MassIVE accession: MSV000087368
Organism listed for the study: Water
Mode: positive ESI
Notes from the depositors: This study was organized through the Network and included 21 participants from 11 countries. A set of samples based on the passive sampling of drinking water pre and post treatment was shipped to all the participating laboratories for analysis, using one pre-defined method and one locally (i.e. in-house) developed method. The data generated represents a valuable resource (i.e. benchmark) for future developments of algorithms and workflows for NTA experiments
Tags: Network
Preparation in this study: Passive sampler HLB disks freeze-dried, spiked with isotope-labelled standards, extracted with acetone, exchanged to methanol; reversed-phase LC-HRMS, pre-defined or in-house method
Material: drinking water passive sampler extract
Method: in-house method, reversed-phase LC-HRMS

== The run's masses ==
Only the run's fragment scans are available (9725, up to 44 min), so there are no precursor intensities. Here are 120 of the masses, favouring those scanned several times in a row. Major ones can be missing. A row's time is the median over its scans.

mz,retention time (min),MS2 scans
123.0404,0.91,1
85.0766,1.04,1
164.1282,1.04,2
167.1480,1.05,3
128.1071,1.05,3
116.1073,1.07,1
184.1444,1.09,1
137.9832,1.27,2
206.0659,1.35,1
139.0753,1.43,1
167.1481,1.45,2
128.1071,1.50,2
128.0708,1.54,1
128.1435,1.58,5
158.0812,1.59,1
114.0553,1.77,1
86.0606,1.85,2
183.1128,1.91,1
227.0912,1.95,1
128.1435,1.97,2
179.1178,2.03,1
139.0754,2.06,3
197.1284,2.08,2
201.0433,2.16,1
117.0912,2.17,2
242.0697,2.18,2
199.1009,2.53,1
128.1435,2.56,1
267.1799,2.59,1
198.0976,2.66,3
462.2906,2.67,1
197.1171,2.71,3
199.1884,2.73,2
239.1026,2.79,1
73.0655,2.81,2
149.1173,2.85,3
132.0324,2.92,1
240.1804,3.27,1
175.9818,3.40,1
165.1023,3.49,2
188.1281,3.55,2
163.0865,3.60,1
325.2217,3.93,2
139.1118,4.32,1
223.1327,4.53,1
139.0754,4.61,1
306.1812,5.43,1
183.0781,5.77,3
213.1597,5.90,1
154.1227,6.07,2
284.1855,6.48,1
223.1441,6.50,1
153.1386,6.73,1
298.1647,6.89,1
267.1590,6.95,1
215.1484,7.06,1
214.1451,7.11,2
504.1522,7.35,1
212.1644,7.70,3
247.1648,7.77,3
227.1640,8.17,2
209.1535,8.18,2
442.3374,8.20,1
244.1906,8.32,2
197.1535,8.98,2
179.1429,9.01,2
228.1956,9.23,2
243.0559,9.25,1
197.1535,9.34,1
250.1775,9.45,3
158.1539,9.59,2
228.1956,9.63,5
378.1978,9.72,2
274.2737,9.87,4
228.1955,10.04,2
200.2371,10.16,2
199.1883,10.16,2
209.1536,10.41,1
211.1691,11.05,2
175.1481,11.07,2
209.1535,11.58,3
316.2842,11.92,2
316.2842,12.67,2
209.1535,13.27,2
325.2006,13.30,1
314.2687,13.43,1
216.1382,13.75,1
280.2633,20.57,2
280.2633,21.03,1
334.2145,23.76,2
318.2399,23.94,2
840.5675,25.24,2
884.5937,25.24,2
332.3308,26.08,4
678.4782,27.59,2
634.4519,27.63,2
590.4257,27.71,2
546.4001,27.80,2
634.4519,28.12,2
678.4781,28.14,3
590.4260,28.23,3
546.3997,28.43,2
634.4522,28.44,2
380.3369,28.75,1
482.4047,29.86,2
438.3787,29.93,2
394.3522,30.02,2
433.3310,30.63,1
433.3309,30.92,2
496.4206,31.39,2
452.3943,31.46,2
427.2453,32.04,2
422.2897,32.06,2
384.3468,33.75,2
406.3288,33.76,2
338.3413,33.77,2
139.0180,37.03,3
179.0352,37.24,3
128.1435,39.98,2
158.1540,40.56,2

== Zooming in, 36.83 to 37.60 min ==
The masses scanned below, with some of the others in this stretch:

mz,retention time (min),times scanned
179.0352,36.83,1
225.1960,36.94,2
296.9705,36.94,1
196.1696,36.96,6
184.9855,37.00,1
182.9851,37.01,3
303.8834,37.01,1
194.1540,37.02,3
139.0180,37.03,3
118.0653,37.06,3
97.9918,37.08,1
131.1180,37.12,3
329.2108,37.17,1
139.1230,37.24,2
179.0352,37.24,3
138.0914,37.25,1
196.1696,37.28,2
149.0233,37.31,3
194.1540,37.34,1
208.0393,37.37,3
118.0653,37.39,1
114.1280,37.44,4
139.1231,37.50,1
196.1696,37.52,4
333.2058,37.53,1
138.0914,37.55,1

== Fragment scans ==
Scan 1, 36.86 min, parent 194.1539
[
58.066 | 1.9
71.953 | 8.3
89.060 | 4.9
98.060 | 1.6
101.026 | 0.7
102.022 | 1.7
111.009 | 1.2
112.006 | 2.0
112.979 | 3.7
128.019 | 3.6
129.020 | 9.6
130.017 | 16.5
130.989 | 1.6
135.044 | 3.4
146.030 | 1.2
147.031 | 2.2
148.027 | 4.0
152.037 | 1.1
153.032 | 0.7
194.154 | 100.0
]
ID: Ion formula probably C12H20NO+. This spectrum alone may not be enough to confirm it.

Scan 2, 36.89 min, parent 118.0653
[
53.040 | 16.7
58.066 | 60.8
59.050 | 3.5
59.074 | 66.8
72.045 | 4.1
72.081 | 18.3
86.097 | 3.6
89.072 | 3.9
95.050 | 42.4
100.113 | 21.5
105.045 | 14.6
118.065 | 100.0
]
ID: Ion formula probably C8H8N+. This spectrum alone may not be enough to confirm it.

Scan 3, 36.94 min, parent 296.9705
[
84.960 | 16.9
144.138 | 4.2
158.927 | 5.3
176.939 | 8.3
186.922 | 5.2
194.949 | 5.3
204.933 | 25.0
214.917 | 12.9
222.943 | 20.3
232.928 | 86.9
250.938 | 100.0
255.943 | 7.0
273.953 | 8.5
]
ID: Reads as inorganic or metal-containing ion. (p = 0.80)

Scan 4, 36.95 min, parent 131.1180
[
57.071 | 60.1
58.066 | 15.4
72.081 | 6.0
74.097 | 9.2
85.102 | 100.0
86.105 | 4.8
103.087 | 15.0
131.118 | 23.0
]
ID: Likely formula C6H14N2O ([M+H]+, ion C6H15N2O+).

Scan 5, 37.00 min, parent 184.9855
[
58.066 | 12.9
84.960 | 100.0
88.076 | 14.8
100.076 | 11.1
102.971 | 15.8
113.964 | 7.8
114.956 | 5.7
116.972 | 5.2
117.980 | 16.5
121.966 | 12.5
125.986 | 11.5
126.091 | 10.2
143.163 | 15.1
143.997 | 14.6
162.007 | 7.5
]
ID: Not annotated.

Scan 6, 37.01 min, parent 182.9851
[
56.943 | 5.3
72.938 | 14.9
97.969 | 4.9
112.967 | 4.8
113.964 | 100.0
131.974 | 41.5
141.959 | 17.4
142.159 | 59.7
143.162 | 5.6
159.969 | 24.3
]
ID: Reads as inorganic or metal-containing ion. (p = 0.80)

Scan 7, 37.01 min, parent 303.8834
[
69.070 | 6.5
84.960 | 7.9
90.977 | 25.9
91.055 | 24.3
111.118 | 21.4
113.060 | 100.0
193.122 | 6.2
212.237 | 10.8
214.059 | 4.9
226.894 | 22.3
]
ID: Fragments with one fitting formula: 69.070 C5H9+.

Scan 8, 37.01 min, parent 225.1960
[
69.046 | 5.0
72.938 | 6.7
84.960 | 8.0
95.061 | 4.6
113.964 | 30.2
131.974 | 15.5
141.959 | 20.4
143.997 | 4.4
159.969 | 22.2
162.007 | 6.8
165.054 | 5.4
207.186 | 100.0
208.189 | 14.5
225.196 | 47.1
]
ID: Ion formula C13H25N2O+; adduct and structure open. This scan alone may not settle the call.

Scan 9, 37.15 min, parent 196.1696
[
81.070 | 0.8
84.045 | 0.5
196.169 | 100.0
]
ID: Ion formula C12H22NO+; adduct and structure open. (p = 0.99).
Fragment ions:
  81.070 C6H9+
  84.045 C4H6NO+
  196.169 C12H22NO+ (precursor)
Candidates for C12H21NO [M+H]+, with the chance of each:
  N-prop-2-ynylnonanamide, C#CCNC(=O)CCCCCCCC 0.07
  CCCCCC=CCC1CCC(=O)N1 (in silico) 0.03
  other 0.90

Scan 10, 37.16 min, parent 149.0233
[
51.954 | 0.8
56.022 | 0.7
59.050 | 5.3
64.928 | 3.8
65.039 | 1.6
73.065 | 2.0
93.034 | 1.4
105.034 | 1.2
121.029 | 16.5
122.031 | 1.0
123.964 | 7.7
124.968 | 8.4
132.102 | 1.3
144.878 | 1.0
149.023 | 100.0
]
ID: Ion formula C8H5O3+; adduct and structure open.

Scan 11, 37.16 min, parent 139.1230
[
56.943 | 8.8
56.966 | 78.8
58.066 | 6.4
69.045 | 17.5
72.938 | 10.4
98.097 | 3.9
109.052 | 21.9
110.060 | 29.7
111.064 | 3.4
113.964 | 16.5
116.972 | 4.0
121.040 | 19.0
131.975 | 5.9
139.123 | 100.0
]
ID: Ion formula probably C8H15N2+. This spectrum alone may not be enough to confirm it. Much of the strong signal is not assigned to this ion.

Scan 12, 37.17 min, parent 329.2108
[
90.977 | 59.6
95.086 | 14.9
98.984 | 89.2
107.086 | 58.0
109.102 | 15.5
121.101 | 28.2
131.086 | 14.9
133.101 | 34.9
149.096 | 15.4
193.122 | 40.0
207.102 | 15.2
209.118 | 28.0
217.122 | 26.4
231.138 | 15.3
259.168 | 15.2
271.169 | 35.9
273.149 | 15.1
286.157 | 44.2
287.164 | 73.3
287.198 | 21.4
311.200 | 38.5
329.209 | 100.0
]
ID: Likely formula C21H28O3 ([M+H]+, ion C21H29O3+). (p = 0.82).
Fragment ions:
  95.086 C7H11+
  107.086 C8H11+
  109.102 C8H13+
  121.101 C9H13+
  131.086 C10H11+
  133.101 C10H13+
  149.096 C10H13O+
  193.122 C12H17O2+
  207.102 C12H15O3+
  209.118 C12H17O3+
  217.122 C14H17O2+
  231.138 C15H19O2+
  271.169 C18H23O2+
  273.149 C17H21O3+
  286.157 C18H22O3+•
  287.164 C18H23O3+
  311.200 C21H27O2+
  329.209 C21H29O3+ (precursor)
Candidates for C21H28O3 [M+H]+, with the chance of each:
  CCCCCc1cc(O)c2c(c1)OC(C)(C)C1=C2C(=O)C(C)CC1 0.08
  CCCCCc1cc(O)c2c(c1)OC(C)(C)C1=C2CC(C)CC1=O 0.08
  other 0.84

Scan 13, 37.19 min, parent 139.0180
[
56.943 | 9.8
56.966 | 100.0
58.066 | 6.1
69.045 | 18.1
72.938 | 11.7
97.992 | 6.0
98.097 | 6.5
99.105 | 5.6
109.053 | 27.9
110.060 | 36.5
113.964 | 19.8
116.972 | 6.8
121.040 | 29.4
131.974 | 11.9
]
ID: Reads as calcium adduct ion (CaC4H7N2O+). This scan alone may not settle the call. (p = 0.90)

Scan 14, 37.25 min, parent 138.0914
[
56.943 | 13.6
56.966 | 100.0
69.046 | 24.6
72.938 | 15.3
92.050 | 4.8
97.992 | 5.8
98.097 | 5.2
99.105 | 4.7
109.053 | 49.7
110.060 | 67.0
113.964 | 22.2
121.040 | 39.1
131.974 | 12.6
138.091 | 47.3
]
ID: Ion formula probably C8H12NO+. This spectrum alone may not be enough to confirm it. Much of the strong signal is not assigned to this ion.

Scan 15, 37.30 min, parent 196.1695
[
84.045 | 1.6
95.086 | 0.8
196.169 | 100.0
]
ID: Ion formula C12H22NO+; adduct and structure open. (p = 0.99).
Fragment ions:
  84.045 C4H6NO+
  95.086 C7H11+
  196.169 C12H22NO+ (precursor)

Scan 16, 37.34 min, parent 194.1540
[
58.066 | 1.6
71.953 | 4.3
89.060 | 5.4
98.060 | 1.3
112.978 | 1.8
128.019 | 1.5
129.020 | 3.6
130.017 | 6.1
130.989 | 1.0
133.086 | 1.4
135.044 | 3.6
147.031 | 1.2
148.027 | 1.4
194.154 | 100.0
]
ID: Ion formula probably C12H20NO+. This spectrum alone may not be enough to confirm it.

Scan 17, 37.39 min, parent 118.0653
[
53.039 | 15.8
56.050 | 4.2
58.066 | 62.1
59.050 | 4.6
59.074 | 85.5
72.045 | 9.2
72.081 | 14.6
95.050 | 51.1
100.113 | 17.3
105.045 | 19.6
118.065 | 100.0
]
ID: Ion formula probably C8H8N+. This spectrum alone may not be enough to confirm it.

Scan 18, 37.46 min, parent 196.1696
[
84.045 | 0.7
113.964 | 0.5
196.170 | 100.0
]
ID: Likely formula C12H21NO ([M+H]+, ion C12H22NO+). This scan alone may not settle the call. (p = 0.79).
Fragment ions:
  84.045 C4H6NO+
  196.170 C12H22NO+ (precursor)

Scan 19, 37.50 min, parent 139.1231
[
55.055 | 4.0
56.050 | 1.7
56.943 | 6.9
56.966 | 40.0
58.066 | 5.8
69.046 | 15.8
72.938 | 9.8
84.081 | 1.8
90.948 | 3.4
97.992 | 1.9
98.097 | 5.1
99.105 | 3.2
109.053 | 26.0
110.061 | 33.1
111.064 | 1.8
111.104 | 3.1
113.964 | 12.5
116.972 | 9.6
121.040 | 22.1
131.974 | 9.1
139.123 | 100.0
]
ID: Ion formula probably C8H15N2+. This spectrum alone may not be enough to confirm it.

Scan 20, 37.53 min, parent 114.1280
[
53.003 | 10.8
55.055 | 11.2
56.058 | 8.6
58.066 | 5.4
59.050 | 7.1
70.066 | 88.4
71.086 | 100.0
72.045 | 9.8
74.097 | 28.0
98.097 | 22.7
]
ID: Ion formula probably C7H16N+. (p = 0.67).
Fragment ions:
  55.055 C4H7+
  58.066 C3H8N+
  70.066 C4H8N+
  71.086 C5H11+
  74.097 C4H12N+
  98.097 C6H12N+

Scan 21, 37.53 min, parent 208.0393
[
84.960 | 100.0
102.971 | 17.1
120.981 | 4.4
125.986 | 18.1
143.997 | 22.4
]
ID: Reads as calcium adduct ion (CaC7H10N3O2+). (p = 0.80)

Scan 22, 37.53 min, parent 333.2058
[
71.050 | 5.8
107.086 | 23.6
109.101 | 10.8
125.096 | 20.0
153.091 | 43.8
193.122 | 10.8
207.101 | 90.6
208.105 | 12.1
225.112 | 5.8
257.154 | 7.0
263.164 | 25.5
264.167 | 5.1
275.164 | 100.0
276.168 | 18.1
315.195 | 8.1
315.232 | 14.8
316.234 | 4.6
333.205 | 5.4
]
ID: Tentatively Cannabichromanon, CCCCCc1cc(O)c2c(c1)OC(C)(C)C(CCC(C)=O)C2=O or a related isomer (C20H28O4, [M+H]+). (p = 0.52). Class: Benzopyrans.
Fragment ions:
  71.050 C4H7O+
  107.086 C8H11+
  109.101 C8H13+
  125.096 C8H13O+
  153.091 C9H13O2+
  193.122 C12H17O2+
  207.101 C12H15O3+
  225.112 C12H17O4+
  257.154 C17H21O2+
  263.164 C16H23O3+
  275.164 C17H23O3+
  315.195 C20H27O3+
  333.205 C20H29O4+ (precursor)
Candidates for C20H28O4 [M+H]+, with the chance of each:
  Cannabichromanon, CCCCCc1cc(O)c2c(c1)OC(C)(C)C(CCC(C)=O)C2=O 0.33
  other 0.67

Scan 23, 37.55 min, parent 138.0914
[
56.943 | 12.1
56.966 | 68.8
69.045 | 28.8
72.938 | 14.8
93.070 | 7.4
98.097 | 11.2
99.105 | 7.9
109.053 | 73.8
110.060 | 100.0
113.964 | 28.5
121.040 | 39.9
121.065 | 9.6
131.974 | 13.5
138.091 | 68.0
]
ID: Likely formula C8H11NO ([M+H]+, ion C8H12NO+).

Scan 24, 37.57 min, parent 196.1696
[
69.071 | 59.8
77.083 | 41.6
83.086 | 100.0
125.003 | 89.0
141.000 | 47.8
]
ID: Ion formula C12H22NO+; adduct and structure open. This scan alone may not settle the call.

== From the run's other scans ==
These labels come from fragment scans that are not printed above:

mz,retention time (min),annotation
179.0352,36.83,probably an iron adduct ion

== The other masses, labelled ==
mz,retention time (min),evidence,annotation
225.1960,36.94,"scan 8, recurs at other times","probably C13H25N2O+ (perhaps background, or a peak's tail)"
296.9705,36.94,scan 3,probably an inorganic or metal-containing ion
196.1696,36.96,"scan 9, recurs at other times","C12H22NO+ (perhaps background, or a peak's tail)"
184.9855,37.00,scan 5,unlabelled
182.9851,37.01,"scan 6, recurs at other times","probably an inorganic or metal-containing ion (perhaps background, or a peak's tail)"
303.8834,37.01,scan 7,unlabelled
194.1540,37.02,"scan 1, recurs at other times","tentatively C12H20NO+ (perhaps background, or a peak's tail)"
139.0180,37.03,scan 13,probably a calcium adduct ion
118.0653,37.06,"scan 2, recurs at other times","tentatively C8H8N+ (perhaps background, or a peak's tail)"
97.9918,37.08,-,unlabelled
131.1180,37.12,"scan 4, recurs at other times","probably C6H14N2O [M+H]+ (perhaps background, or a peak's tail)"
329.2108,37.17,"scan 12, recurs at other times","probably C21H28O3 [M+H]+ (perhaps background, or a peak's tail)"
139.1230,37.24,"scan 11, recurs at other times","tentatively C8H15N2+ (the spectrum may be mixed) (perhaps background, or a peak's tail)"
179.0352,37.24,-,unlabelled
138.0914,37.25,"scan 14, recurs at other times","tentatively C8H12NO+ (the spectrum may be mixed) (perhaps background, or a peak's tail)"
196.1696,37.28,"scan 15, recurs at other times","C12H22NO+ (perhaps background, or a peak's tail)"
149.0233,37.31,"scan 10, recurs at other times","probably C8H5O3+ (perhaps background, or a peak's tail)"
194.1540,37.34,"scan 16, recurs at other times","tentatively C12H20NO+ (perhaps background, or a peak's tail)"
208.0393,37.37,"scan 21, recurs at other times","probably a calcium adduct ion (perhaps background, or a peak's tail)"
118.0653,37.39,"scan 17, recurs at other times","tentatively C8H8N+ (perhaps background, or a peak's tail)"
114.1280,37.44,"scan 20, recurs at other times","tentatively C7H16N+ (perhaps background, or a peak's tail)"
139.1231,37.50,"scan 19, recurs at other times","tentatively C8H15N2+ (perhaps background, or a peak's tail)"
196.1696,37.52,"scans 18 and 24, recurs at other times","probably C12H21NO [M+H]+ (perhaps background, or a peak's tail)"
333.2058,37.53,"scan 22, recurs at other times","tentatively Cannabichromanon or an isomer, C20H28O4 [M+H]+ (perhaps background, or a peak's tail)"
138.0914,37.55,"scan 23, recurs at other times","probably C8H11NO [M+H]+ (perhaps background, or a peak's tail)"